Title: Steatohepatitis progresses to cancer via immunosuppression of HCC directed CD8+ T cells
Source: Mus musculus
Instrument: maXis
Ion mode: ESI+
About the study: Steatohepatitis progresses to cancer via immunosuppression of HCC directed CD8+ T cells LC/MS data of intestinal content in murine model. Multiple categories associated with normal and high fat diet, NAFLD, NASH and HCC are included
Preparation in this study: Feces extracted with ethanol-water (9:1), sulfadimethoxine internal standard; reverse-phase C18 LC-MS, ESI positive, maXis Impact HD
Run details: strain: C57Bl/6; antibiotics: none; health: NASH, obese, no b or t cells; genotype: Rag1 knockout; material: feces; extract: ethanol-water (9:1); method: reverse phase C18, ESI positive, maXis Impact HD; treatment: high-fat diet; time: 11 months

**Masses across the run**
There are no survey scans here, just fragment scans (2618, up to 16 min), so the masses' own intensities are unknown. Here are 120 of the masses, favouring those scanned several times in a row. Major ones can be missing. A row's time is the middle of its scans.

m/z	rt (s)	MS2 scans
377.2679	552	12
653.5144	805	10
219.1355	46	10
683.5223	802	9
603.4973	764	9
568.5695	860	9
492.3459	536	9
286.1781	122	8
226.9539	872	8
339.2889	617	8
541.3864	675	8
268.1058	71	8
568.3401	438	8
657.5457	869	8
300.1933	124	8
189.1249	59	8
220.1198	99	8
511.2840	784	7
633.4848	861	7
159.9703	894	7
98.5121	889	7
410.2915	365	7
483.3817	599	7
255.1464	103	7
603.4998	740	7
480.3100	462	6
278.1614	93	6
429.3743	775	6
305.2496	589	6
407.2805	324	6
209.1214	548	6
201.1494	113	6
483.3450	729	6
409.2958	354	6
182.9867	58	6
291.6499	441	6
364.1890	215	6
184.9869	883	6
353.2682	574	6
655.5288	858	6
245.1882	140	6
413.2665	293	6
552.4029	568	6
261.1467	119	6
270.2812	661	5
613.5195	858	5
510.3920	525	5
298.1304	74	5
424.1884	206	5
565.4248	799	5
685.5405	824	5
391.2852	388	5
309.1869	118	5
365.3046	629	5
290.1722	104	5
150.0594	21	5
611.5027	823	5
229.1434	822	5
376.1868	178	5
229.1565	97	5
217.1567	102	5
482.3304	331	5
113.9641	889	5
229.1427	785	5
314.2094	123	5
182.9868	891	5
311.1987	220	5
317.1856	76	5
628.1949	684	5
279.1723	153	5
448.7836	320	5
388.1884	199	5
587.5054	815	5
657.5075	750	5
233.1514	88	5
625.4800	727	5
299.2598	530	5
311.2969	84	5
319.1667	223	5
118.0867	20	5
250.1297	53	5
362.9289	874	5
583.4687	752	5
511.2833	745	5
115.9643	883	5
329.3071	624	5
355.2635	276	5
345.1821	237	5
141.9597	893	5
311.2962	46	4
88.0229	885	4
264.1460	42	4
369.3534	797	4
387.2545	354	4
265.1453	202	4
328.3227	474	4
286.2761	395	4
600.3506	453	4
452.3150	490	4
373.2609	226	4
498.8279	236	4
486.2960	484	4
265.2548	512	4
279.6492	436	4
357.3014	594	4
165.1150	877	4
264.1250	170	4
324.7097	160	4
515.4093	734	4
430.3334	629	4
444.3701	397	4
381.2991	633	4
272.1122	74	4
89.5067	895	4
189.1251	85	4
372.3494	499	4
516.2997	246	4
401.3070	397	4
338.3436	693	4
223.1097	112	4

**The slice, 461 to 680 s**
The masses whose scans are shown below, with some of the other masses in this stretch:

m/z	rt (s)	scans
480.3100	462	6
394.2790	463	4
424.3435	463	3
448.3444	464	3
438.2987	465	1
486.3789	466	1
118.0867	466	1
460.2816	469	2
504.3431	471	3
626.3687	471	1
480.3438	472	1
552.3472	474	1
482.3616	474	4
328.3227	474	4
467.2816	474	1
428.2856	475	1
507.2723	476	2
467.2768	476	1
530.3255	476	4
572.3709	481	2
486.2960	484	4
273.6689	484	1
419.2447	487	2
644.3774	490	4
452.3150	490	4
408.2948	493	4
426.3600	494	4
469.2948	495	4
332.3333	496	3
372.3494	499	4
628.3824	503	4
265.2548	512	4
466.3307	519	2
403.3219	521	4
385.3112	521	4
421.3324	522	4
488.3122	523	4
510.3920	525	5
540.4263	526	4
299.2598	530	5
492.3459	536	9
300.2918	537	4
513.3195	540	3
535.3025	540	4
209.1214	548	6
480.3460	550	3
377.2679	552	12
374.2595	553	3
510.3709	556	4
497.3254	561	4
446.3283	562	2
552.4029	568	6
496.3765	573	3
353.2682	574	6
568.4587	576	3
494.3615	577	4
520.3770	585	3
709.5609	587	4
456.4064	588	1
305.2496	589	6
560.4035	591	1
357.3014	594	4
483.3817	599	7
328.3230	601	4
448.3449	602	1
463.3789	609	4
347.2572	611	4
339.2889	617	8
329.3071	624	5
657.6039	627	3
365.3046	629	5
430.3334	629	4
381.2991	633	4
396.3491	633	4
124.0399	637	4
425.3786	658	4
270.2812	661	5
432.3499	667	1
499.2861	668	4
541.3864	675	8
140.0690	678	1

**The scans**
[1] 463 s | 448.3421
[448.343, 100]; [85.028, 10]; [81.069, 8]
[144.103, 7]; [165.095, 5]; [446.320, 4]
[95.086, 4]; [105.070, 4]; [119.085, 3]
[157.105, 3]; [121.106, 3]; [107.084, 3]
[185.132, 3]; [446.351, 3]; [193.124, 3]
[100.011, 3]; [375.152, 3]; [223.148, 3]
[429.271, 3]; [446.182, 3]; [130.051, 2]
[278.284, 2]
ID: Best ion formula, uncertain: C27H46NO4+.

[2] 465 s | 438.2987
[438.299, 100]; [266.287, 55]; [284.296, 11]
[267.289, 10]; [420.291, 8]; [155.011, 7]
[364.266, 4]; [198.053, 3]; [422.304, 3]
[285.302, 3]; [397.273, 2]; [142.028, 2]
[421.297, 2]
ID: [M+H]+ of C21H44NO6P. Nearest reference: LPE O-16:1; the fit is partial. (ether lysophosphatidylethanolamine).
Peak formulas, by exact mass:
m/z 142.028 C2H9NO4P+
m/z 155.011 C3H8O5P+
m/z 198.053 C5H13NO5P+
m/z 266.287 C18H36N+
m/z 284.296 C18H38NO+
m/z 420.291 C21H43NO5P+ (H2O lost)
m/z 438.299 C21H45NO6P+ (precursor)

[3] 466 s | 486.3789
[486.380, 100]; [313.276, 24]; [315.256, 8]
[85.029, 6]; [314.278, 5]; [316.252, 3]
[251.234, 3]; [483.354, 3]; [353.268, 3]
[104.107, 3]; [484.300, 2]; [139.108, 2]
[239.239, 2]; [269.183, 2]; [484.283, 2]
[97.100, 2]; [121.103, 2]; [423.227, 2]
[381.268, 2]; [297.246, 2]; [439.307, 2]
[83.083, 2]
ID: Formula candidates: C27H52NO6+, score 0.44. Low-mass fragments fit 121.103 C9H13+, 104.107 C5H14NO+, 85.029 C4H5O2+.

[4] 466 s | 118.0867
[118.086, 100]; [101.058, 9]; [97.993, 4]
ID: Best ion formula, uncertain: C5H12NO2+. A better scan would help confirm this.

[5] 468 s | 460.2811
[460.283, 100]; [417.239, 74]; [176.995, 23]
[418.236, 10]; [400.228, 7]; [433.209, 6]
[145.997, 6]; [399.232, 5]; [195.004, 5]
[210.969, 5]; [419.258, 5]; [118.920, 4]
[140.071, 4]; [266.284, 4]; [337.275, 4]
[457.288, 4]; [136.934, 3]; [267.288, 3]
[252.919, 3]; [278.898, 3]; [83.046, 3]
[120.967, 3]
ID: Appears at about the same time as scan 2, and the two masses fit one molecule, C21H44NO6P, as [M+H]+ there and [M+Na]+ here. The ion is then C21H44NNaO6P+.
Peak formulas, by exact mass:
m/z 83.046 C3H8NaO+
m/z 140.071 C7H10NO2+
m/z 145.997 C2H6NNaO3P+
m/z 195.004 C3H9NaO6P+
m/z 266.284 C18H36N+
m/z 399.232 C19H37NaO5P+ (C2H7NO lost)
m/z 417.239 C19H39NaO6P+ (C2H5N lost)
m/z 418.236 C18H38NNaO6P+ (C3H6 lost)
m/z 460.283 C21H44NNaO6P+ (precursor)

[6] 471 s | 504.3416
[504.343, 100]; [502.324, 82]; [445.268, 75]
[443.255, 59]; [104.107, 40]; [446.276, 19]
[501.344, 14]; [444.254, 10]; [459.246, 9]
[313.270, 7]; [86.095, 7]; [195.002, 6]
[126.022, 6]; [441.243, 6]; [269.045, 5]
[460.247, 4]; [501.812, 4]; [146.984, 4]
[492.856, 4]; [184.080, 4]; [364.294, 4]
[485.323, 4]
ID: Ion formula C24H52NNaO6P+; adduct and structure open. A better scan would help confirm this.

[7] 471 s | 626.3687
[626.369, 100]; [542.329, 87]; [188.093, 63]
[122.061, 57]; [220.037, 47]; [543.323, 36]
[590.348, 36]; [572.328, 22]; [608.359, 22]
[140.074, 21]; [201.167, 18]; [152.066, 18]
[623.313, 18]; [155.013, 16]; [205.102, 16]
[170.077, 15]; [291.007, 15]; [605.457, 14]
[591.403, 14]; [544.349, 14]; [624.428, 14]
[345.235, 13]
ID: Neutral losses: H2O to 608.359, 2 H2O to 590.348.

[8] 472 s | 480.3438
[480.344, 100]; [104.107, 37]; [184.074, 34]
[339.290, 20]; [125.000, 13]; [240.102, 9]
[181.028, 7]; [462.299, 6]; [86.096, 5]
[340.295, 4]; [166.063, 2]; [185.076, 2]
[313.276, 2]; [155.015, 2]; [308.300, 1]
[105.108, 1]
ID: C24H51NO6P+; most likely C24H50NO6P as [M+H]+. No structure assigned. Likely class: Glycerophospholipids.
Peak formulas, by exact mass:
m/z 86.096 C5H12N+
m/z 104.107 C5H14NO+
m/z 125.000 C2H6O4P+
m/z 166.063 C5H13NO3P+
m/z 184.074 C5H15NO4P+
m/z 313.276 C19H37O3+
m/z 339.290 C21H39O3+
m/z 480.344 C24H51NO6P+ (precursor)

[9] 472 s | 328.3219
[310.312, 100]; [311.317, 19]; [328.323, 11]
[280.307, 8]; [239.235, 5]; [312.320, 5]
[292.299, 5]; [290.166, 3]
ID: C20H42NO2+; most likely C20H41NO2 as [M+H]+. No structure assigned.
Candidates for C20H41NO2 [M+H]+, with the chance of each:
N,N-Dimethylsphingosine, CCCCCCCCCCCCCC=CC(O)C(CO)N(C)C, p=14%
2-(methylamino)nonadec-4-ene-1,3-diol, CCCCCCCCCCCCCCC=CC(O)C(CO)NC, p=5%
not listed, p=81%
Peak formulas, by exact mass:
m/z 292.299 C20H38N+ (2 H2O lost)
m/z 310.312 C20H40NO+ (H2O lost)
m/z 328.323 C20H42NO2+ (precursor)

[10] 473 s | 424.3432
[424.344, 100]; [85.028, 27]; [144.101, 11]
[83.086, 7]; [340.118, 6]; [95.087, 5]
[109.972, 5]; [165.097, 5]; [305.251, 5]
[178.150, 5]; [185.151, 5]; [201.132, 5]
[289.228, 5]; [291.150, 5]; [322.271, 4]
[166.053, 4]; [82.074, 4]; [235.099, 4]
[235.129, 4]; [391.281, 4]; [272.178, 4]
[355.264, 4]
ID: Best ion formula, uncertain: C25H46NO4+.

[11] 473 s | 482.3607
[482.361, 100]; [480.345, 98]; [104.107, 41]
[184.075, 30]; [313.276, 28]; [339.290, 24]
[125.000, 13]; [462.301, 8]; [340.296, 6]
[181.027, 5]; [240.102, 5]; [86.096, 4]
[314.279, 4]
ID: Likely the lipid LPC O-16:0 (C24H52NO6P, [M+H]+).
Peak formulas, by exact mass:
m/z 86.096 C5H12N+
m/z 104.107 C5H14NO+
m/z 125.000 C2H6O4P+
m/z 181.027 C5H10O5P+
m/z 313.276 C19H37O3+
m/z 339.290 C21H39O3+
m/z 482.361 C24H53NO6P+ (precursor)

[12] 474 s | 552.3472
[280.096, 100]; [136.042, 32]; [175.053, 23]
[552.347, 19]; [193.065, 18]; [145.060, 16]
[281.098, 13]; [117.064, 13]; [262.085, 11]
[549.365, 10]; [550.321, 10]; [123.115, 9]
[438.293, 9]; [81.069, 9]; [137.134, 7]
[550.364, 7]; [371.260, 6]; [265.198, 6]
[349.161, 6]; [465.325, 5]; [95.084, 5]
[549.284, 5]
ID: Best ion formula, uncertain: C30H51NO6P+. This ion alone may not settle the call.
Peak formulas, by exact mass:
m/z 137.134 C10H17+
m/z 175.053 C7H12O3P+
m/z 262.085 C10H17NO5P+
m/z 265.198 C20H25+
m/z 349.161 C19H26O4P+
m/z 552.347 C30H51NO6P+ (precursor)

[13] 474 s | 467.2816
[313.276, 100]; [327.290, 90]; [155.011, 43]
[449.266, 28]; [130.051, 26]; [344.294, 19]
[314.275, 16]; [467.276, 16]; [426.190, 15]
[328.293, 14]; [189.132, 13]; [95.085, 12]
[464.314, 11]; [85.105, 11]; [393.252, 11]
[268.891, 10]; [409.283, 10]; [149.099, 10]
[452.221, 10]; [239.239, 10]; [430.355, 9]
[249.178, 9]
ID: Best ion formula, uncertain: C22H44O8P+. A better scan would help confirm this.
Peak formulas, by exact mass:
m/z 95.085 C7H11+
m/z 155.011 C3H8O5P+
m/z 239.239 C16H31O+
m/z 313.276 C19H37O3+
m/z 327.290 C20H39O3+
m/z 449.266 C22H42O7P+ (H2O lost)
m/z 467.276 C22H44O8P+ (precursor)

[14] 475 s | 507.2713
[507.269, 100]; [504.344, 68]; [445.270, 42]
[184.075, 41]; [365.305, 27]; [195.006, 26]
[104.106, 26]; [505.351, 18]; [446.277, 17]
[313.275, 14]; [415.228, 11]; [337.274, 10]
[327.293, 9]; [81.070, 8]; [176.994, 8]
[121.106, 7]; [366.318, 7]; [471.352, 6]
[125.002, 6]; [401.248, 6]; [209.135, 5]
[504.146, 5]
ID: Low-mass fragments fit 104.106 C5H14NO+, 81.070 C6H9+. Commonly read as 104.106 (choline), though other structures fit.

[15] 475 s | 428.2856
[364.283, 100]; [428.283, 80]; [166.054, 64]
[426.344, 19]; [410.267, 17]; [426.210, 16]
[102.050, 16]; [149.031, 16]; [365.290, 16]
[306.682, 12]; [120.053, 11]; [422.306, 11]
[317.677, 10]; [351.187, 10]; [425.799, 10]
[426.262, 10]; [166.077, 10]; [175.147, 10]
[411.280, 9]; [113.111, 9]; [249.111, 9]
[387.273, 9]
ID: C23H42NO4S+; most likely C23H41NO4S as [M+H]+. No structure assigned. A better scan would help confirm this.
Peak formulas, by exact mass:
m/z 166.054 C5H12NO3S+
m/z 364.283 C22H38NO3+ (CH4OS lost)
m/z 428.283 C23H42NO4S+ (precursor)

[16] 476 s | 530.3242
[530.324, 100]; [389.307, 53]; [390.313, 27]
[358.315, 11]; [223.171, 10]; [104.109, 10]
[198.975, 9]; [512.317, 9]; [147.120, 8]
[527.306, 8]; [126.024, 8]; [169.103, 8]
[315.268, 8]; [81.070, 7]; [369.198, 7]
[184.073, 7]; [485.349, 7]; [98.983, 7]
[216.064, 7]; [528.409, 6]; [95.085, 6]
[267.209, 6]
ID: Best ion formula, uncertain: C27H49NO7P+. Likely class: Glycerophospholipids.
Peak formulas, by exact mass:
m/z 81.070 C6H9+
m/z 95.085 C7H11+
m/z 98.983 H4O4P+
m/z 169.103 C13H13+
m/z 184.073 C5H15NO4P+
m/z 216.064 C5H15NO6P+
m/z 223.171 C14H23O2+
m/z 267.209 C13H32O3P+
m/z 315.268 C22H35O+
m/z 389.307 C25H41O3+
m/z 390.313 C21H45NO3P+
m/z 512.317 C27H47NO6P+ (H2O lost)
m/z 530.324 C27H49NO7P+ (precursor)

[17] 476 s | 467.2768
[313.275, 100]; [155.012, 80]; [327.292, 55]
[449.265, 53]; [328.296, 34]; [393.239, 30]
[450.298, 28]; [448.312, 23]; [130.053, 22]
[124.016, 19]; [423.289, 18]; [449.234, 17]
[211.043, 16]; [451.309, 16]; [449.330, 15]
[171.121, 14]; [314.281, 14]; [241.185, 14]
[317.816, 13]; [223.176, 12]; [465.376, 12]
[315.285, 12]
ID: Best ion formula, uncertain: C22H44O8P+. A better scan would help confirm this.
Peak formulas, by exact mass:
m/z 155.012 C3H8O5P+
m/z 313.275 C19H37O3+
m/z 327.292 C20H39O3+
m/z 393.239 C19H38O6P+ (C3H6O2 lost)
m/z 423.289 C21H44O6P+ (CO2 lost)
m/z 449.265 C22H42O7P+ (H2O lost)

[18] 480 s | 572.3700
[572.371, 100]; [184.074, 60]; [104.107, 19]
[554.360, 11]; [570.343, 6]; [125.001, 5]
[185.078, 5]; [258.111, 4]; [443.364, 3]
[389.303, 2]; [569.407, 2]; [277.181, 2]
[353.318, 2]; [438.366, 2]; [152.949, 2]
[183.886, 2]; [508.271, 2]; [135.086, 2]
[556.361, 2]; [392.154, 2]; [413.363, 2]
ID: Lipid LPC 22:4 (C30H54NO7P, [M+H]+); chains and positions are not fixed.
Peak formulas, by exact mass:
m/z 104.107 C5H14NO+
m/z 125.001 C2H6O4P+
m/z 184.074 C5H15NO4P+
m/z 258.111 C8H21NO6P+
m/z 554.360 C30H53NO6P+ (H2O lost)
m/z 572.371 C30H55NO7P+ (precursor)

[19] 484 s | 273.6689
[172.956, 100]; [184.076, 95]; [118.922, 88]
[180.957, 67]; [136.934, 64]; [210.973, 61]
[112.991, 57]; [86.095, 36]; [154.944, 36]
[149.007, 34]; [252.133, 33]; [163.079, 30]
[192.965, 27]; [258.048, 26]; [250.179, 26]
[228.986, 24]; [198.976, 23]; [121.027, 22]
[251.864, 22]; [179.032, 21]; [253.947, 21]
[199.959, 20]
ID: Reads as inorganic or metal-containing ion.

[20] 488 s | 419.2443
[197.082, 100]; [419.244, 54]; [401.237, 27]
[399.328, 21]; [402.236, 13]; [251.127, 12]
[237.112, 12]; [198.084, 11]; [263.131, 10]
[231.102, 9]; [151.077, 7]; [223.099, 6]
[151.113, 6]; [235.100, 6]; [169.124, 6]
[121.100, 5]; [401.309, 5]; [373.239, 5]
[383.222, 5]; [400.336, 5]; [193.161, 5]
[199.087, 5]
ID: Ion formula C24H35O6+; adduct and structure open. Likely class: Prenol lipids.
Peak formulas, by exact mass:
m/z 151.077 C9H11O2+
m/z 151.113 C10H15O+
m/z 169.124 C10H17O2+
m/z 193.161 C13H21O+
m/z 197.082 C10H13O4+
m/z 223.099 C12H15O4+
m/z 231.102 C14H15O3+
m/z 237.112 C13H17O4+
m/z 251.127 C14H19O4+
m/z 263.131 C15H19O4+
m/z 373.239 C23H33O4+ (CH2O2 lost)
m/z 383.222 C24H31O4+ (2 H2O lost)
m/z 401.237 C24H33O5+ (H2O lost)
m/z 419.244 C24H35O6+ (precursor)

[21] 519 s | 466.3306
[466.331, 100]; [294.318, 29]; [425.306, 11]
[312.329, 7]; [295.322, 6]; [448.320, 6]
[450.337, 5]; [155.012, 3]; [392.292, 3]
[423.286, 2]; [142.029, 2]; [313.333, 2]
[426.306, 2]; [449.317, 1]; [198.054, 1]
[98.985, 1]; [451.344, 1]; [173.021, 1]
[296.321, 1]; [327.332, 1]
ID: Ion formula C23H49NO6P+; adduct and structure open. Likely class: Glycerophospholipids.
Peak formulas, by exact mass:
m/z 98.985 H4O4P+
m/z 155.012 C3H8O5P+
m/z 294.318 C20H40N+
m/z 312.329 C20H42NO+
m/z 392.292 C20H43NO4P+ (C3H6O2 lost)
m/z 423.286 C21H44O6P+ (C2H5N lost)
m/z 425.306 C21H46O6P+ (C2H3N lost)
m/z 448.320 C23H47NO5P+ (H2O lost)
m/z 466.331 C23H49NO6P+ (precursor)

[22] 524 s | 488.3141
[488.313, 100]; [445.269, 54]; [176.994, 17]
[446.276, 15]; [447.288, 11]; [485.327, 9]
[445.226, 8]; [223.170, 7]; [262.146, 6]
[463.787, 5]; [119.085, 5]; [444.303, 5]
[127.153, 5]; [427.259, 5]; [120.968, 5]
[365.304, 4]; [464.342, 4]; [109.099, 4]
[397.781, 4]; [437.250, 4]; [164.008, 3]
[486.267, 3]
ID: Likely the lipid LPE O-18:1 (C23H48NO6P, [M+Na]+).
Peak formulas, by exact mass:
m/z 120.968 C2H2O4P+
m/z 164.008 C2H8NNaO4P+
m/z 176.994 C3H7NaO5P+
m/z 223.170 C14H23O2+
m/z 365.304 C21H42NaO3+
m/z 427.259 C21H41NaO5P+ (C2H7NO lost)
m/z 445.269 C21H43NaO6P+ (C2H5N lost)
m/z 488.313 C23H48NNaO6P+ (precursor)

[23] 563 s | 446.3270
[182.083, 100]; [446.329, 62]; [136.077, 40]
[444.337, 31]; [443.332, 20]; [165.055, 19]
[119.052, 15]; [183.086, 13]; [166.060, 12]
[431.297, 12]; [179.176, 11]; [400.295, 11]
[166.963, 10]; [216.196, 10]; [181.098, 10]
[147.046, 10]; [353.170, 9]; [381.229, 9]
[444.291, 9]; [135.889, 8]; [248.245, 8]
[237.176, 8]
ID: Ion formula C27H44NO4+; adduct and structure open.
Peak formulas, by exact mass:
m/z 136.077 C8H10NO+
m/z 147.046 C9H7O2+
m/z 165.055 C9H9O3+
m/z 182.083 C9H12NO3+
m/z 216.196 C12H26NO2+
m/z 446.329 C27H44NO4+ (precursor)

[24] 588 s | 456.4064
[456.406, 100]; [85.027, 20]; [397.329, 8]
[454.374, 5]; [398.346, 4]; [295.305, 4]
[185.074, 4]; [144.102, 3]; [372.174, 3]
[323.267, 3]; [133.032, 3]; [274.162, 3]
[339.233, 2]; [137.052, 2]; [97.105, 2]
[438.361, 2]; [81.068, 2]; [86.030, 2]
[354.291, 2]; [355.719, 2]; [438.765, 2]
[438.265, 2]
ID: CAR 20:0, C27H53NO4, [M+H]+; acylcarnitine by its class-specific fragments.
Peak formulas, by exact mass:
m/z 144.102 C7H14NO2+
m/z 456.406 C27H54NO4+ (precursor)

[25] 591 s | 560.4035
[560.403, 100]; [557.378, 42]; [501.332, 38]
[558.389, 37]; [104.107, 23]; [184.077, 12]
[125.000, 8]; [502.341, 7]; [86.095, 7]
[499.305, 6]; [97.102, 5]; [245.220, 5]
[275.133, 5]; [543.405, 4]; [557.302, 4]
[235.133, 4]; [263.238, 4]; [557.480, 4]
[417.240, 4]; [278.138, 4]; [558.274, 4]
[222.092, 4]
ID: Best ion formula, uncertain: C28H60NNaO6P+. This ion alone may not settle the call.

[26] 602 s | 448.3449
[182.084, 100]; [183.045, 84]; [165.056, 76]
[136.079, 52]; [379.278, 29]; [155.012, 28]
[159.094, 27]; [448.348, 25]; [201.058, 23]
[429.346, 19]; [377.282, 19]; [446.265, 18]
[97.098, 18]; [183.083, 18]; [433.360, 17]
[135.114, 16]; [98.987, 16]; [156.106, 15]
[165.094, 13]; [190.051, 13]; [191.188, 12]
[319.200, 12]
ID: Best ion formula, uncertain: C27H46NO4+. Some main peaks are unassigned, so the spectrum may be mixed.

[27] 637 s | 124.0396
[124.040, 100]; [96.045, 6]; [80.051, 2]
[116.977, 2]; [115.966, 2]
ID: C6H6NO2+; most likely C6H5NO2 as [M+H]+. No structure assigned. Likely class: Pyridines and derivatives.
Candidates for C6H5NO2 [M+H]+, with the chance of each:
nicotinic acid, O=C(O)c1cccnc1, p=48%
Isonicotinic acid, O=C(O)c1ccncc1, p=12%
2-Hydroxy-4-imino-2,5-cyclohexadienone, NC1=CC(=O)C(=O)C=C1, p=5%
not listed, p=35%
Peak formulas, by exact mass:
m/z 80.051 C5H6N+ (CO2 lost)
m/z 96.045 C5H6NO+ (CO lost)
m/z 124.040 C6H6NO2+ (precursor)

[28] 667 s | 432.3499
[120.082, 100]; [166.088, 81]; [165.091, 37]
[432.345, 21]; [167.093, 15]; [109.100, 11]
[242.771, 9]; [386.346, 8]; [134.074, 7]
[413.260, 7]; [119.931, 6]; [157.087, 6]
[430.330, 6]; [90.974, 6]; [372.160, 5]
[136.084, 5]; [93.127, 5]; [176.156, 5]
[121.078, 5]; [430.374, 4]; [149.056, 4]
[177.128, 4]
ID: [M+H]+ of C27H45NO3: N-Stearoyl phenylalanine, CCCCCCCCCCCCCCCCCC(=O)NC(Cc1ccccc1)C(=O)O, or an isomer much like it.
Peak formulas, by exact mass:
m/z 109.100 C8H13+
m/z 120.082 C8H10N+
m/z 157.087 C8H13O3+
m/z 165.091 C10H13O2+
m/z 166.088 C9H12NO2+
m/z 177.128 C12H17O+
m/z 386.346 C26H44NO+ (CH2O2 lost)
m/z 432.345 C27H46NO3+ (precursor)

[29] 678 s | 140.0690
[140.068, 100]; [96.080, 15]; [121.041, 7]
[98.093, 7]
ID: Best ion formula, uncertain: C5H11NNaO2+. This ion alone may not settle the call.

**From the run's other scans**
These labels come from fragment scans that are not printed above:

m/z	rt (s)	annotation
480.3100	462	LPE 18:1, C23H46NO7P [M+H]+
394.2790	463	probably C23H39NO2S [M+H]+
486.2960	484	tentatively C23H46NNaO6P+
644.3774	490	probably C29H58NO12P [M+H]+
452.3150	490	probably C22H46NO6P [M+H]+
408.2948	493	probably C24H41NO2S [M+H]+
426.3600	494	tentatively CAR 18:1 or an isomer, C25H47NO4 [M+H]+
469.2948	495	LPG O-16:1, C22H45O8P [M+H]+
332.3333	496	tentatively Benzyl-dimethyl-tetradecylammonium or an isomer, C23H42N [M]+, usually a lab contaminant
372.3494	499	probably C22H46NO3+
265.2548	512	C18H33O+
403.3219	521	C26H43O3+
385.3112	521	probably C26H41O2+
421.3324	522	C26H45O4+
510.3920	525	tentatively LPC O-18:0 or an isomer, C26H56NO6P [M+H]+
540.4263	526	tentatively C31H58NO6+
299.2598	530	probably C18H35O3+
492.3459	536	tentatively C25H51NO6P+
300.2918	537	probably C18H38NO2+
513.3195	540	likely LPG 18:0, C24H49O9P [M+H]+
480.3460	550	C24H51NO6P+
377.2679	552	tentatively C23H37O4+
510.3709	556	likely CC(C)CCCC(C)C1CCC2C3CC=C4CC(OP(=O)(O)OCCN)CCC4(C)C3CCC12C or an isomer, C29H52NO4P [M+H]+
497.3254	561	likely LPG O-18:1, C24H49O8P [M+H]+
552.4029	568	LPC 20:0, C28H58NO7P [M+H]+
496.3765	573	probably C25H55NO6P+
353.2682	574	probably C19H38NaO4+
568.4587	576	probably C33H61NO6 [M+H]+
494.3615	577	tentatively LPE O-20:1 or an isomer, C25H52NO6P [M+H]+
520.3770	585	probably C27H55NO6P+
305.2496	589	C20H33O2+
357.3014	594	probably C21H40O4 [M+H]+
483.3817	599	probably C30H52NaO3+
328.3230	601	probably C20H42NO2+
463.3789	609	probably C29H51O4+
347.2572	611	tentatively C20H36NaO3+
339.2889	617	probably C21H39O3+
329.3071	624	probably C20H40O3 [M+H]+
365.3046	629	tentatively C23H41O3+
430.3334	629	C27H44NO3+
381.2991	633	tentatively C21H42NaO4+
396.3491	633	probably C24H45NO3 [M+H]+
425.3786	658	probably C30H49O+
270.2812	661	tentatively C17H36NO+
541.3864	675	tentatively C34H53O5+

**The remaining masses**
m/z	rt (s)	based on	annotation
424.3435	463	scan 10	tentatively C25H46NO4+
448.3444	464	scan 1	tentatively C27H46NO4+
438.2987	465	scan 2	tentatively LPE O-16:1 or an isomer, C21H44NO6P [M+H]+
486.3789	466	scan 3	unknown
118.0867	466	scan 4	tentatively C5H12NO2+
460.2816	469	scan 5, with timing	probably [M+Na]+ of the molecule that gives 438.2987 (tentatively LPE O-16:1 or an isomer)
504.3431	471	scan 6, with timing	probably [M+Na]+ of the molecule that gives 482.3616 (likely LPC O-16:0)
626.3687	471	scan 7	unknown
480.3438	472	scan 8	probably C24H50NO6P [M+H]+
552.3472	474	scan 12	tentatively C30H51NO6P+
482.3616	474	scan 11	likely LPC O-16:0, C24H52NO6P [M+H]+
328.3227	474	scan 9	probably C20H41NO2 [M+H]+
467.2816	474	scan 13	tentatively C22H44O8P+
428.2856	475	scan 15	probably C23H41NO4S [M+H]+
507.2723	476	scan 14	unknown
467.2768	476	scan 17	tentatively C22H44O8P+
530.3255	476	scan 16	tentatively C27H49NO7P+
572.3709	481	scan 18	LPC 22:4, C30H54NO7P [M+H]+
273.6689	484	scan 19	probably an inorganic or metal-containing ion
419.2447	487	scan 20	C24H35O6+
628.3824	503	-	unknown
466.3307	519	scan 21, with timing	probably [M+H]+ of the molecule that gives 488.3122 (likely LPE O-18:1)
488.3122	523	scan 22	likely LPE O-18:1, C23H48NO6P [M+Na]+
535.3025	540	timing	probably [M+Na]+ of the molecule that gives 513.3195 (likely LPG 18:0)
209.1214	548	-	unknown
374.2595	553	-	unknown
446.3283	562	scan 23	C27H44NO4+
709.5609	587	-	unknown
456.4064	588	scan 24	CAR 20:0, C27H53NO4 [M+H]+
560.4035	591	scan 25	tentatively C28H60NNaO6P+
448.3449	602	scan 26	tentatively C27H46NO4+ (the spectrum may be mixed)
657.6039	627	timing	probably [2M+H]+ of the molecule that gives 329.3071 (C20H40O3)
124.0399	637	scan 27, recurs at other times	probably C6H5NO2 [M+H]+ (perhaps background, or a peak's tail)
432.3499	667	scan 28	N-Stearoyl phenylalanine or an isomer, C27H45NO3 [M+H]+
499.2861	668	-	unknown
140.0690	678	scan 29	tentatively C5H11NNaO2+

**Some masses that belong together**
- At 465 s, 2 masses probably come from one molecule, tentatively LPE O-16:1 or an isomer (C21H44NO6P): 438.2987 [M+H]+ and 460.2816 [M+Na]+.
- At 474 s, 2 masses probably come from one molecule, likely LPC O-16:0 (C24H52NO6P): 482.3616 [M+H]+ and 504.3431 [M+Na]+.
- At 523 s, 2 masses probably come from one molecule, likely LPE O-18:1 (C23H48NO6P): 488.3122 [M+Na]+ and 466.3307 [M+H]+.
- At 540 s, 2 masses probably come from one molecule, likely LPG 18:0 (C24H49O9P): 513.3195 [M+H]+ and 535.3025 [M+Na]+.
- At 624 s, 2 masses probably come from one molecule, C20H40O3: 329.3071 [M+H]+ and 657.6039 [2M+H]+.